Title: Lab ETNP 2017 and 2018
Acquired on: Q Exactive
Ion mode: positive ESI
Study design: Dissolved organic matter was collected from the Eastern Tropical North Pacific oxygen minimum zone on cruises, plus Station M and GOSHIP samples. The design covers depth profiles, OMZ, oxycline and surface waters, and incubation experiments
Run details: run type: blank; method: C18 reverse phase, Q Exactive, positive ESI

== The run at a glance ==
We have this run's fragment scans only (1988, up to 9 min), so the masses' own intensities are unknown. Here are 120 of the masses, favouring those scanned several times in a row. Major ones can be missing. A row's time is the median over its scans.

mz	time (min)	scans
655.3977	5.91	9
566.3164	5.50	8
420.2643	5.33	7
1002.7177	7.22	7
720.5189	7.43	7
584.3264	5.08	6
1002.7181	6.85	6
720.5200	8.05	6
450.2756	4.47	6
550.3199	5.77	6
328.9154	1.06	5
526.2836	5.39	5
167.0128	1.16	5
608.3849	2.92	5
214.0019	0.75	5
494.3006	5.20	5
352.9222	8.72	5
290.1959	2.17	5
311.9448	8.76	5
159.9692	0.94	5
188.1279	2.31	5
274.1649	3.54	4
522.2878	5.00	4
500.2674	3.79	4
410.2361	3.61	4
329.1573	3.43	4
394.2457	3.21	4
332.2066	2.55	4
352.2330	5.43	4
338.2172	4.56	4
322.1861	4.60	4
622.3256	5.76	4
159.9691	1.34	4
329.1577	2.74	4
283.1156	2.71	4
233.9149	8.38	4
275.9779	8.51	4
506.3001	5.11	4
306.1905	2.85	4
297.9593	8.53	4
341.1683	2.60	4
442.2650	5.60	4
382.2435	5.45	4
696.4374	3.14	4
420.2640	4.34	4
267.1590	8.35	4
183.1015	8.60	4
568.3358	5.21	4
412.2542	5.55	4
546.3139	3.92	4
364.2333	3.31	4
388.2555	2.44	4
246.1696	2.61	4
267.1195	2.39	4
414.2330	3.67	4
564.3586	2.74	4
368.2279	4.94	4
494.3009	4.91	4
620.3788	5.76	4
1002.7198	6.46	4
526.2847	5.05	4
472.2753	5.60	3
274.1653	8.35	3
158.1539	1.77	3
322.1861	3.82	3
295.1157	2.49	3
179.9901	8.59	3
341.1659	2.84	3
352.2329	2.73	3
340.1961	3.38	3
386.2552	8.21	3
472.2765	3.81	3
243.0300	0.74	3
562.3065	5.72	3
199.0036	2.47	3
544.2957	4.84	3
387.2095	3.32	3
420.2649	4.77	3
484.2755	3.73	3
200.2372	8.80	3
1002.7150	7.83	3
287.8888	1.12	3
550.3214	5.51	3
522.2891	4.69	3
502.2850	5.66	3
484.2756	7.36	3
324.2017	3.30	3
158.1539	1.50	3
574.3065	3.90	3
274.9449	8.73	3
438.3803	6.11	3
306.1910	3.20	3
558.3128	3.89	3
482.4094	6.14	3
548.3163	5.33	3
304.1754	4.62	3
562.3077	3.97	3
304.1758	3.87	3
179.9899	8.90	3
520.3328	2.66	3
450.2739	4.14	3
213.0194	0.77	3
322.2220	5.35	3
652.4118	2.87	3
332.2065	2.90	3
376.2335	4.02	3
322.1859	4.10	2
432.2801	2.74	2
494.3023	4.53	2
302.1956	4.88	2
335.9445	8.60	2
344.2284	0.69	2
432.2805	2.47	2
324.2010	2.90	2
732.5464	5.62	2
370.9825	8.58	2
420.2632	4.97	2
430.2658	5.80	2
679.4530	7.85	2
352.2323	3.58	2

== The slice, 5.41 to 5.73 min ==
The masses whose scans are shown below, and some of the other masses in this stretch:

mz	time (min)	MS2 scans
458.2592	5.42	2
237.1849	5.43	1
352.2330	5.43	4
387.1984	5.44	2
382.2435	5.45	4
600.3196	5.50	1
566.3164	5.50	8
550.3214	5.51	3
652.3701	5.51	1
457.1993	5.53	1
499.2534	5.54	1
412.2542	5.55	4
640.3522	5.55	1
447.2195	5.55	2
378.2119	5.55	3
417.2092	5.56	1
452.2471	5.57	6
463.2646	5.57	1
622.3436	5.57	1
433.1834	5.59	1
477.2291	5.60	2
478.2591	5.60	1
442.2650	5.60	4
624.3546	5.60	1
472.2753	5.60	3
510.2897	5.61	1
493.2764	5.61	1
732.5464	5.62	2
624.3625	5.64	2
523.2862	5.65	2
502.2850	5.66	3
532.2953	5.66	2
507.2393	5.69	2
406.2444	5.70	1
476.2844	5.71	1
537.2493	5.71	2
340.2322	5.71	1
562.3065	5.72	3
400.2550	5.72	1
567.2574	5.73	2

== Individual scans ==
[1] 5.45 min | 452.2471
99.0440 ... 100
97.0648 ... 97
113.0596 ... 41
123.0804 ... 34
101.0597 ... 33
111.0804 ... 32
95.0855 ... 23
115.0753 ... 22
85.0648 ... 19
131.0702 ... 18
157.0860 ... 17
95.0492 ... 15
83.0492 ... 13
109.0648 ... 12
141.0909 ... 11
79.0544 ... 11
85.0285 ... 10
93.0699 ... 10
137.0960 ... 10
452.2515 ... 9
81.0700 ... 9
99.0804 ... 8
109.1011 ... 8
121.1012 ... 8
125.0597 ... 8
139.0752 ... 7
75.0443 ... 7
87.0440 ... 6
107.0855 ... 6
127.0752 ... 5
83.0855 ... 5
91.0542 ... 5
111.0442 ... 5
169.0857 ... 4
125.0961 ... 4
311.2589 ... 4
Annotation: Ion C20H38NO10+, likely [M+NH4]+ of C20H34O10; structure open. (p = 0.76).
Peaks: 452.2515 C20H38NO10+ precursor; 311.2589 C19H35O3+ loss of CH3NO7; 157.0860 C8H13O3+; 115.0753 C6H11O2+; 113.0596 C6H9O2+; 111.0804 C7H11O+; 111.0442 C6H7O2+; 109.1011 C8H13+; 109.0648 C7H9O+; 107.0855 C8H11+; 101.0597 C5H9O2+; 99.0804 C6H11O+; 99.0440 C5H7O2+; 97.0648 C6H9O+; 95.0855 C7H11+; 95.0492 C6H7O+; 93.0699 C7H9+; 91.0542 C7H7+; 87.0440 C4H7O2+; 85.0648 C5H9O+; 85.0285 C4H5O2+; 83.0855 C6H11+; 83.0492 C5H7O+; 81.0700 C6H9+; 79.0544 C6H7+; 75.0443 C3H7O2+

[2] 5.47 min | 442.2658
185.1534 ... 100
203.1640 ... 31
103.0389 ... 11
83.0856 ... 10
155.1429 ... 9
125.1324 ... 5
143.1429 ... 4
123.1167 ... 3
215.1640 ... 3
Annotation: Ion C19H40NO10+, likely [M+NH4]+ of C19H36O10; structure open. A better scan would help confirm this. (p = 0.77).
Peaks: 203.1640 C11H23O3+; 185.1534 C11H21O2+; 155.1429 C10H19O+; 143.1429 C9H19O+; 125.1324 C9H17+; 103.0389 C4H7O3+; 83.0856 C6H11+

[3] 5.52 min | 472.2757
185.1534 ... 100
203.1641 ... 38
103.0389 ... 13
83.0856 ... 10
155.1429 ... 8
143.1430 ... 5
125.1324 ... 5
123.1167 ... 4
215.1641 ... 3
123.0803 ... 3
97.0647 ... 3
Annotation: Ion C20H42NO11+, likely [M+NH4]+ of C20H38O11; structure open. (p = 0.82).
Peaks: 203.1641 C11H23O3+; 185.1534 C11H21O2+; 155.1429 C10H19O+; 143.1430 C9H19O+; 125.1324 C9H17+; 103.0389 C4H7O3+; 83.0856 C6H11+

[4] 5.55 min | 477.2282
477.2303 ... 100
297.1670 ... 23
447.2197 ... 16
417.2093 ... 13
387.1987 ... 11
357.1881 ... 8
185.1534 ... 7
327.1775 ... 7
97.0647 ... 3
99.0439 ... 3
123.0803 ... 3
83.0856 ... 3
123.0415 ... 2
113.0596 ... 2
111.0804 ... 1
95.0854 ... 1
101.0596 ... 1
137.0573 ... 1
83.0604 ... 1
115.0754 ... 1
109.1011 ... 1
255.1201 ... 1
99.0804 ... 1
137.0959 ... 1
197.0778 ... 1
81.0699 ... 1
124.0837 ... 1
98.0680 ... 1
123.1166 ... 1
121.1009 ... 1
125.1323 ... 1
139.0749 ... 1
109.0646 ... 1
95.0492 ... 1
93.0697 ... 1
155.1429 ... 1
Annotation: Appears at about the same time as scan 3, and together they fit one molecule, C20H38O11, as [M+NH4]+ there and [M+Na]+ here. From this scan alone: Small ions: 113.0596 C6H9O2+, 111.0804 C7H11O+, 101.0596 C5H9O2+, 99.0439 C5H7O2+, 97.0647 C6H9O+, 95.0854 C7H11+, 83.0856 C6H11+. Formula: undetermined. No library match.

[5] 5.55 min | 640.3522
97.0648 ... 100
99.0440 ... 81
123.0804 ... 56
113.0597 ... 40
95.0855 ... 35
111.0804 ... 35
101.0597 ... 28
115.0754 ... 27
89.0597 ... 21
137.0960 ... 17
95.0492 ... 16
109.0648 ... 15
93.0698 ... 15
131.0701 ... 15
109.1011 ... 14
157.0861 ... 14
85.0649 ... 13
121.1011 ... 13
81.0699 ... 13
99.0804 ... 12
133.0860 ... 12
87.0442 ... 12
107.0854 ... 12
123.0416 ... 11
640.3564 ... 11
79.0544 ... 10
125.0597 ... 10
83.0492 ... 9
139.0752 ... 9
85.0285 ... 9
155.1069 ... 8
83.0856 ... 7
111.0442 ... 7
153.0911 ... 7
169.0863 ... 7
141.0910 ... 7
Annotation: Best ion formula, uncertain: C29H54NO14+. Another ion of the same compound would help confirm this. (p = 0.57).
Peaks: 640.3564 C29H54NO14+ precursor; 157.0861 C8H13O3+; 155.1069 C9H15O2+; 133.0860 C6H13O3+; 115.0754 C6H11O2+; 113.0597 C6H9O2+; 111.0804 C7H11O+; 111.0442 C6H7O2+; 109.1011 C8H13+; 109.0648 C7H9O+; 107.0854 C8H11+; 101.0597 C5H9O2+; 99.0804 C6H11O+; 99.0440 C5H7O2+; 97.0648 C6H9O+; 95.0855 C7H11+; 95.0492 C6H7O+; 93.0698 C7H9+; 89.0597 C4H9O2+; 87.0442 C4H7O2+; 85.0649 C5H9O+; 85.0285 C4H5O2+; 83.0856 C6H11+; 83.0492 C5H7O+; 81.0699 C6H9+; 79.0544 C6H7+

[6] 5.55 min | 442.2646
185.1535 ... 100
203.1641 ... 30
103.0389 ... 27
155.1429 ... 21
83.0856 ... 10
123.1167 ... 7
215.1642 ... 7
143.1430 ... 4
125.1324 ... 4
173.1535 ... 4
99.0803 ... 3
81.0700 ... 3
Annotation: Ion C19H40NO10+, likely [M+NH4]+ of C19H36O10; structure open. (p = 0.85).
Peaks: 215.1642 C12H23O3+; 203.1641 C11H23O3+; 185.1535 C11H21O2+; 155.1429 C10H19O+; 103.0389 C4H7O3+; 83.0856 C6H11+

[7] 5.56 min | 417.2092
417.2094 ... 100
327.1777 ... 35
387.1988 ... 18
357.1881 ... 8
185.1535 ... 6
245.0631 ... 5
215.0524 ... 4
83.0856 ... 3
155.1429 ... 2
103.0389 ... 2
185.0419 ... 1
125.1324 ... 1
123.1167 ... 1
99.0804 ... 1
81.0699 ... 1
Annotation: Ion C18H34NaO9+, likely [M+Na]+ of C18H34O9; structure open. Another ion of the same compound would help confirm this. (p = 0.89).
Peaks: 417.2094 C18H34NaO9+ precursor; 387.1988 C17H32NaO8+ loss of CH2O; 357.1881 C16H30NaO7+ loss of C2H4O2; 327.1777 C15H28NaO6+ loss of C3H6O3; 245.0631 C8H14NaO7+ loss of C10H20O2; 215.0524 C7H12NaO6+; 185.1535 C11H21O2+; 185.0419 C6H10NaO5+; 155.1429 C10H19O+; 103.0389 C4H7O3+; 83.0856 C6H11+

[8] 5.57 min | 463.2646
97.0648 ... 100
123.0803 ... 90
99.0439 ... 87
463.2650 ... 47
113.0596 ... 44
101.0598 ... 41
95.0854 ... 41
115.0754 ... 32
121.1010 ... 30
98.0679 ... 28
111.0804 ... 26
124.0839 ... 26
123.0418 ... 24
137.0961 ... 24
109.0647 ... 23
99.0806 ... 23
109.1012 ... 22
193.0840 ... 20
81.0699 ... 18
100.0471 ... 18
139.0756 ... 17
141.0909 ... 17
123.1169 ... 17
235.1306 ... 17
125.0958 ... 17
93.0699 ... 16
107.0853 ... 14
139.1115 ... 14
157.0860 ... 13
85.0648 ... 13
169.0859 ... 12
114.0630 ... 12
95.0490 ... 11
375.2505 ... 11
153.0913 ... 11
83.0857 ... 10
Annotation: Small ions: 157.0860 C8H13O3+, 139.1115 C9H15O+, 115.0754 C6H11O2+, 113.0596 C6H9O2+, 111.0804 C7H11O+, 109.1012 C8H13+, 109.0647 C7H9O+, 107.0853 C8H11+, 101.0598 C5H9O2+, 99.0806 C6H11O+, 99.0439 C5H7O2+, 97.0648 C6H9O+, 95.0854 C7H11+, 95.0490 C6H7O+, 93.0699 C7H9+, 85.0648 C5H9O+, 83.0857 C6H11+, 81.0699 C6H9+. Ranked ion formulas (unconfirmed): C21H39N2O9+ 0.29. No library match.

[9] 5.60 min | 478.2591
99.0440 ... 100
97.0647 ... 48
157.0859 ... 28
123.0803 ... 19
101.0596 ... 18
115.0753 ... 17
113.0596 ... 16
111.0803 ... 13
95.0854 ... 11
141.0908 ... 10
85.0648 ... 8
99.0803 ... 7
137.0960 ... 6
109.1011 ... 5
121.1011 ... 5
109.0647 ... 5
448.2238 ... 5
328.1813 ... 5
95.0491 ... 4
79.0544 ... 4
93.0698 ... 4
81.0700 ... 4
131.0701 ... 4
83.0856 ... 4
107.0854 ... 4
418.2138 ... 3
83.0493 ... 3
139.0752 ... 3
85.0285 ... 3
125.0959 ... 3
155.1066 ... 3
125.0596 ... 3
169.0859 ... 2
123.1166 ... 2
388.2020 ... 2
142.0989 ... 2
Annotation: Ranked ion formulas (unconfirmed): C29H36NO5+ 0.89. Assuming C29H36NO5+: assigned product ions: 157.0859 C8H13O3+, 115.0753 C6H11O2+, 113.0596 C6H9O2+, 111.0803 C7H11O+, 109.1011 C8H13+, 109.0647 C7H9O+, 101.0596 C5H9O2+, 99.0803 C6H11O+, 99.0440 C5H7O2+, 97.0647 C6H9O+, 95.0854 C7H11+, 85.0648 C5H9O+. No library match.

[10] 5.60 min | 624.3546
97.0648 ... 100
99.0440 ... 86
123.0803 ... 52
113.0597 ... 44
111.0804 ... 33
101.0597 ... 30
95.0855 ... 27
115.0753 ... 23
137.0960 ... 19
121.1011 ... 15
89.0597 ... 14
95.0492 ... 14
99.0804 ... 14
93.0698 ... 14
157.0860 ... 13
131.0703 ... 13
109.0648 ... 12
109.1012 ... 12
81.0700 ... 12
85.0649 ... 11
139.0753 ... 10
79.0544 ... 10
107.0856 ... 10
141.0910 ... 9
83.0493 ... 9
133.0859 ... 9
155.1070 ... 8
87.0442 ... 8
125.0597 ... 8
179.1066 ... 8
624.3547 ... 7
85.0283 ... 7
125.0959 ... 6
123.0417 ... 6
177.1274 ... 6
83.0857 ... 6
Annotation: Small ions: 157.0860 C8H13O3+, 155.1070 C9H15O2+, 133.0859 C6H13O3+, 115.0753 C6H11O2+, 113.0597 C6H9O2+, 111.0804 C7H11O+, 109.1012 C8H13+, 109.0648 C7H9O+, 107.0856 C8H11+, 101.0597 C5H9O2+, 99.0804 C6H11O+, 99.0440 C5H7O2+, 97.0648 C6H9O+, 95.0855 C7H11+, 95.0492 C6H7O+, 93.0698 C7H9+, 89.0597 C4H9O2+, 87.0442 C4H7O2+, 85.0649 C5H9O+, 85.0283 C4H5O2+, 83.0857 C6H11+, 83.0493 C5H7O+, 81.0700 C6H9+, 79.0544 C6H7+. Ranked ion formulas (unconfirmed): C36H50NO8+ 0.25. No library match.

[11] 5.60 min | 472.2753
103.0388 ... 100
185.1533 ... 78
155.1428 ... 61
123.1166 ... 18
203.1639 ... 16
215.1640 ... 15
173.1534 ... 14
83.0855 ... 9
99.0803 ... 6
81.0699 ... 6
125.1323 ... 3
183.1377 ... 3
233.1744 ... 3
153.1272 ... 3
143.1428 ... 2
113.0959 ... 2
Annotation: Ion C20H42NO11+, likely [M+NH4]+ of C20H38O11; structure open. (p = 0.86).
Peaks: 215.1640 C12H23O3+; 203.1639 C11H23O3+; 185.1533 C11H21O2+; 173.1534 C10H21O2+; 155.1428 C10H19O+; 103.0388 C4H7O3+; 99.0803 C6H11O+; 83.0855 C6H11+; 81.0699 C6H9+

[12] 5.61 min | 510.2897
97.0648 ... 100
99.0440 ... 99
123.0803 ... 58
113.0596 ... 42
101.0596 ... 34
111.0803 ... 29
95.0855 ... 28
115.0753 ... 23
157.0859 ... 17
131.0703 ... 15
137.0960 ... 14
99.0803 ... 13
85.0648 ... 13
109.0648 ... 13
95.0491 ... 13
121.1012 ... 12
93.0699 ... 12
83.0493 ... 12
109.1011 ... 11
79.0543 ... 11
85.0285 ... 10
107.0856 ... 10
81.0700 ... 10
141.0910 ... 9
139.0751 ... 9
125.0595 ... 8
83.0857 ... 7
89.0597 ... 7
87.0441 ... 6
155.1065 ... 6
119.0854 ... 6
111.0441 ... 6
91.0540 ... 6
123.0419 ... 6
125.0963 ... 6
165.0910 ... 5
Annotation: Small ions: 157.0859 C8H13O3+, 155.1065 C9H15O2+, 119.0854 C9H11+, 115.0753 C6H11O2+, 113.0596 C6H9O2+, 111.0803 C7H11O+, 111.0441 C6H7O2+, 109.1011 C8H13+, 109.0648 C7H9O+, 107.0856 C8H11+, 101.0596 C5H9O2+, 99.0803 C6H11O+, 99.0440 C5H7O2+, 97.0648 C6H9O+, 95.0855 C7H11+, 95.0491 C6H7O+, 93.0699 C7H9+, 91.0540 C7H7+, 89.0597 C4H9O2+, 87.0441 C4H7O2+, 85.0648 C5H9O+, 85.0285 C4H5O2+, 83.0857 C6H11+, 83.0493 C5H7O+, 81.0700 C6H9+, 79.0543 C6H7+. Ranked ion formulas (unconfirmed): C27H44NO6S+ 0.28. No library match.

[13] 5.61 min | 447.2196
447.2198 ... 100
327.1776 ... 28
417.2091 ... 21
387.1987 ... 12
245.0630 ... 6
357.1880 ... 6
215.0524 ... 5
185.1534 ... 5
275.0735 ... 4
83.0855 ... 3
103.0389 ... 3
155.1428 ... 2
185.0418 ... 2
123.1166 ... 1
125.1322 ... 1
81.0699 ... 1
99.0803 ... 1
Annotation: Appears at about the same time as scan 2, and together they fit one molecule, C19H36O10, as [M+NH4]+ there and [M+Na]+ here. That would make the ion C19H36NaO10+.
Peaks: 447.2198 C19H36NaO10+ precursor; 417.2091 C18H34NaO9+ loss of CH2O; 387.1987 C17H32NaO8+ loss of C2H4O2; 357.1880 C16H30NaO7+ loss of C3H6O3; 327.1776 C15H28NaO6+ loss of C4H8O4; 275.0735 C9H16NaO8+ loss of C10H20O2; 245.0630 C8H14NaO7+; 215.0524 C7H12NaO6+; 185.1534 C11H21O2+; 185.0418 C6H10NaO5+; 155.1428 C10H19O+; 103.0389 C4H7O3+; 83.0855 C6H11+

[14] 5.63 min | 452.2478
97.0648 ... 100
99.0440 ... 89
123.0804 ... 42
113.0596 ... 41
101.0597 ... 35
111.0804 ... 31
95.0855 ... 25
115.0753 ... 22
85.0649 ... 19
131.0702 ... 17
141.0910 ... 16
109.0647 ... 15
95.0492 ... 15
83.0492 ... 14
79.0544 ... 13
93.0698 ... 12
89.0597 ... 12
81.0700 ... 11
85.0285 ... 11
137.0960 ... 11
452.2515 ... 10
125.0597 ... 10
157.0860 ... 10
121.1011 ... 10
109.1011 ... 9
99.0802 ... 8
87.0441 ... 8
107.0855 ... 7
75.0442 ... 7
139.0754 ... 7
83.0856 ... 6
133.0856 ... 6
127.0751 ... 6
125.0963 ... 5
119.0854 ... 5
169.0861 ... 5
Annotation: Ion C20H38NO10+, likely [M+NH4]+ of C20H34O10; structure open. (p = 0.76).
Peaks: 452.2515 C20H38NO10+ precursor; 157.0860 C8H13O3+; 133.0856 C6H13O3+; 119.0854 C9H11+; 115.0753 C6H11O2+; 113.0596 C6H9O2+; 111.0804 C7H11O+; 109.1011 C8H13+; 109.0647 C7H9O+; 107.0855 C8H11+; 101.0597 C5H9O2+; 99.0802 C6H11O+; 99.0440 C5H7O2+; 97.0648 C6H9O+; 95.0855 C7H11+; 95.0492 C6H7O+; 93.0698 C7H9+; 89.0597 C4H9O2+; 87.0441 C4H7O2+; 85.0649 C5H9O+; 85.0285 C4H5O2+; 83.0856 C6H11+; 83.0492 C5H7O+; 81.0700 C6H9+; 79.0544 C6H7+; 75.0442 C3H7O2+

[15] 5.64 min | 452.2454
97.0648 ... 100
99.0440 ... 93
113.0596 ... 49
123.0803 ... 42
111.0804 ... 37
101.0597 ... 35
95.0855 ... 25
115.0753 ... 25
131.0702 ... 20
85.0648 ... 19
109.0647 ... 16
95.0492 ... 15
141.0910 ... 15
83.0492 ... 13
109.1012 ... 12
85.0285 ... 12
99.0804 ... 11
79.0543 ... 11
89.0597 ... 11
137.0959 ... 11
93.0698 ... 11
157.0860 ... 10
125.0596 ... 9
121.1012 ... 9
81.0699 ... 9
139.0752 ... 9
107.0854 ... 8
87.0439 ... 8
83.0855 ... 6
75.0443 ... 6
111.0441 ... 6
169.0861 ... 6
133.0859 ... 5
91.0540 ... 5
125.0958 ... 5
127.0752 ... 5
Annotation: Small ions: 157.0860 C8H13O3+, 133.0859 C6H13O3+, 115.0753 C6H11O2+, 113.0596 C6H9O2+, 111.0804 C7H11O+, 111.0441 C6H7O2+, 109.1012 C8H13+, 109.0647 C7H9O+, 107.0854 C8H11+, 101.0597 C5H9O2+, 99.0804 C6H11O+, 99.0440 C5H7O2+, 97.0648 C6H9O+, 95.0855 C7H11+, 95.0492 C6H7O+, 93.0698 C7H9+, 89.0597 C4H9O2+, 87.0439 C4H7O2+, 85.0648 C5H9O+, 85.0285 C4H5O2+, 83.0855 C6H11+, 83.0492 C5H7O+, 81.0699 C6H9+, 79.0543 C6H7+, 75.0443 C3H7O2+. Ranked ion formulas (unconfirmed): C24H38NO5S+ 0.28. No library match.

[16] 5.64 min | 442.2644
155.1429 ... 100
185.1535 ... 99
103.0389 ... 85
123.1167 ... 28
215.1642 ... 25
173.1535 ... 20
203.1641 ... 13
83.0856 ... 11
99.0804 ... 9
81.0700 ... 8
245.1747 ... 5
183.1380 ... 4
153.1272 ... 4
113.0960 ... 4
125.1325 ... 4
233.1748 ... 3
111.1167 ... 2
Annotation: Ion C19H40NO10+, likely [M+NH4]+ of C19H36O10; structure open. (p = 0.86).
Peaks: 245.1747 C13H25O4+ loss of C6H15NO6; 215.1642 C12H23O3+; 203.1641 C11H23O3+; 185.1535 C11H21O2+; 183.1380 C11H19O2+; 173.1535 C10H21O2+; 155.1429 C10H19O+; 153.1272 C10H17O+; 103.0389 C4H7O3+; 99.0804 C6H11O+; 83.0856 C6H11+; 81.0700 C6H9+

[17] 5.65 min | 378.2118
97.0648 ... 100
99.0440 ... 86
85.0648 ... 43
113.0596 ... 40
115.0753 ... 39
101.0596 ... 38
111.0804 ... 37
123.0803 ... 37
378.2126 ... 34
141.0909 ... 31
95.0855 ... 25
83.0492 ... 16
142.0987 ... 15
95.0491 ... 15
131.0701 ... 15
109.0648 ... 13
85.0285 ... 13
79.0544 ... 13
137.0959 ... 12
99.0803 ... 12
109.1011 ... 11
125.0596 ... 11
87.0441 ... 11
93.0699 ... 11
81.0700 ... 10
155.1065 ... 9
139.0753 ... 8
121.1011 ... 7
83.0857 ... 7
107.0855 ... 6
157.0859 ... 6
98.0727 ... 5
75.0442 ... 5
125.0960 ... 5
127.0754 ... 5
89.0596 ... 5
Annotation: The ion is C17H32NO8+. A better scan would help confirm this. (p = 0.92).
Peaks: 378.2126 C17H32NO8+ precursor; 157.0859 C8H13O3+; 155.1065 C9H15O2+; 115.0753 C6H11O2+; 113.0596 C6H9O2+; 111.0804 C7H11O+; 109.1011 C8H13+; 109.0648 C7H9O+; 107.0855 C8H11+; 101.0596 C5H9O2+; 99.0803 C6H11O+; 99.0440 C5H7O2+; 97.0648 C6H9O+; 95.0855 C7H11+; 95.0491 C6H7O+; 93.0699 C7H9+; 89.0596 C4H9O2+; 87.0441 C4H7O2+; 85.0648 C5H9O+; 85.0285 C4H5O2+; 83.0857 C6H11+; 83.0492 C5H7O+; 81.0700 C6H9+; 79.0544 C6H7+; 75.0442 C3H7O2+
Ranked candidates for C17H28O8 [M+NH4]+: 20% C(OCC(COCC1CO1)(COCC1CO1)COCC1CO1)C1CO1; 80% something else

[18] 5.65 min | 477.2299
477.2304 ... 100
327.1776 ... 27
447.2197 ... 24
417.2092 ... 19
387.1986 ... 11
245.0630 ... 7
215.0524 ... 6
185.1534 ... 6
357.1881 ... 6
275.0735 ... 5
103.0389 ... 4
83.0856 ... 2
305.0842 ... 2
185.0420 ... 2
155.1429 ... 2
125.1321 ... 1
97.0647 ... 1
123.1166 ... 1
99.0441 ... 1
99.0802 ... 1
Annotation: Comes out with scan 3, and together they fit one molecule, C20H38O11, as [M+NH4]+ there and [M+Na]+ here. That would make the ion C20H38NaO11+.
Peaks: 477.2304 C20H38NaO11+ precursor; 447.2197 C19H36NaO10+ loss of CH2O; 417.2092 C18H34NaO9+ loss of C2H4O2; 387.1986 C17H32NaO8+ loss of C3H6O3; 357.1881 C16H30NaO7+ loss of C4H8O4; 327.1776 C15H28NaO6+ loss of C5H10O5; 305.0842 C10H18NaO9+ loss of C10H20O2; 275.0735 C9H16NaO8+; 245.0630 C8H14NaO7+; 215.0524 C7H12NaO6+; 185.1534 C11H21O2+; 185.0420 C6H10NaO5+; 155.1429 C10H19O+; 103.0389 C4H7O3+; 83.0856 C6H11+

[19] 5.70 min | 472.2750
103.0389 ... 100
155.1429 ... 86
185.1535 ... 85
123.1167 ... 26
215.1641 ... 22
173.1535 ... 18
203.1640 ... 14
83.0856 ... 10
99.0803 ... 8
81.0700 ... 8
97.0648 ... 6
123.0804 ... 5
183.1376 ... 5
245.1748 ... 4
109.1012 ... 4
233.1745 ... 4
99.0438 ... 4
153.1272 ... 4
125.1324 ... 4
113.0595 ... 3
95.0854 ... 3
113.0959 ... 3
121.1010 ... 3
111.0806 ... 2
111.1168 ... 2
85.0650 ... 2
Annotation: Ion C20H42NO11+, likely [M+NH4]+ of C20H38O11; structure open. (p = 0.86).
Peaks: 215.1641 C12H23O3+; 203.1640 C11H23O3+; 185.1535 C11H21O2+; 183.1376 C11H19O2+; 173.1535 C10H21O2+; 155.1429 C10H19O+; 103.0389 C4H7O3+; 99.0803 C6H11O+; 97.0648 C6H9O+; 83.0856 C6H11+; 81.0700 C6H9+

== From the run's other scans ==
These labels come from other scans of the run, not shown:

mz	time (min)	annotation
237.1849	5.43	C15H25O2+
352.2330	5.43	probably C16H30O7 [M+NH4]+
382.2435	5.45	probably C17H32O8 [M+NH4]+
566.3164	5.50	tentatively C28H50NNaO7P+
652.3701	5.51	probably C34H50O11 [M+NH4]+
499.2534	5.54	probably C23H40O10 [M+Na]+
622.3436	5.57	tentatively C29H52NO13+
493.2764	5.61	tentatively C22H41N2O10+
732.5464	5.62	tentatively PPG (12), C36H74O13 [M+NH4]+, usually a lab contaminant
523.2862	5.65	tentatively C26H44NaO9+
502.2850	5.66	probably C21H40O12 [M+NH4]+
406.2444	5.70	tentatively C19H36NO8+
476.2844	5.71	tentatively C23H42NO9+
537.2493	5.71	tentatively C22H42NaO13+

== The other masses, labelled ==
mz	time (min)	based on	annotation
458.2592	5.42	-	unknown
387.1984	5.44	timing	probably [M+Na]+ of the molecule that gives 382.2435 (C17H32O8)
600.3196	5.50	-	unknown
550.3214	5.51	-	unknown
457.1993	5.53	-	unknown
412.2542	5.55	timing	probably [M+NH4]+ of the molecule that gives 417.2092 (C18H34O9)
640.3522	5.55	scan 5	tentatively C29H54NO14+
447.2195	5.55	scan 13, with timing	probably [M+Na]+ of the molecule that gives 442.2650 (C19H36O10)
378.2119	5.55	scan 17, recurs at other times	probably C17H32NO8+ (perhaps background, or a peak's tail)
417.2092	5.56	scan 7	probably C18H34O9 [M+Na]+
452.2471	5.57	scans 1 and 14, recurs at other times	probably C20H34O10 [M+NH4]+ (perhaps background, or a peak's tail)
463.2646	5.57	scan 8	unknown
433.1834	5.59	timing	probably [M+K]+ of the molecule that gives 417.2092 (C18H34O9)
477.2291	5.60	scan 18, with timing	probably [M+Na]+ of the molecule that gives 472.2753 (C20H38O11)
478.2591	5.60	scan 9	unknown
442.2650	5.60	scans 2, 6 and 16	probably C19H36O10 [M+NH4]+
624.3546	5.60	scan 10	unknown
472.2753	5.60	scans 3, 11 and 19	probably C20H38O11 [M+NH4]+
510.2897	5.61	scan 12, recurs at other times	unknown (perhaps background, or a peak's tail)
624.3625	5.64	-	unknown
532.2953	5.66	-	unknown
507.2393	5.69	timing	probably [M+Na]+ of the molecule that gives 502.2850 (C21H40O12)
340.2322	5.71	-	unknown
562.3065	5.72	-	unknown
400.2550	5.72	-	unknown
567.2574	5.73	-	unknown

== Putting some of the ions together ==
- At 5.45 min, 2 masses probably come from one molecule, C17H32O8: 382.2435 [M+NH4]+ and 387.1984 [M+Na]+.
- At 5.56 min, 3 masses probably come from one molecule, C18H34O9: 417.2092 [M+Na]+, 412.2542 [M+NH4]+ and 433.1834 [M+K]+.
- At 5.60 min, 2 masses probably come from one molecule, C19H36O10: 442.2650 [M+NH4]+ and 447.2195 [M+Na]+.
- At 5.60 min, 2 masses probably come from one molecule, C20H38O11: 472.2753 [M+NH4]+ and 477.2291 [M+Na]+.
- At 5.66 min, 2 masses probably come from one molecule, C21H40O12: 502.2850 [M+NH4]+ and 507.2393 [M+Na]+.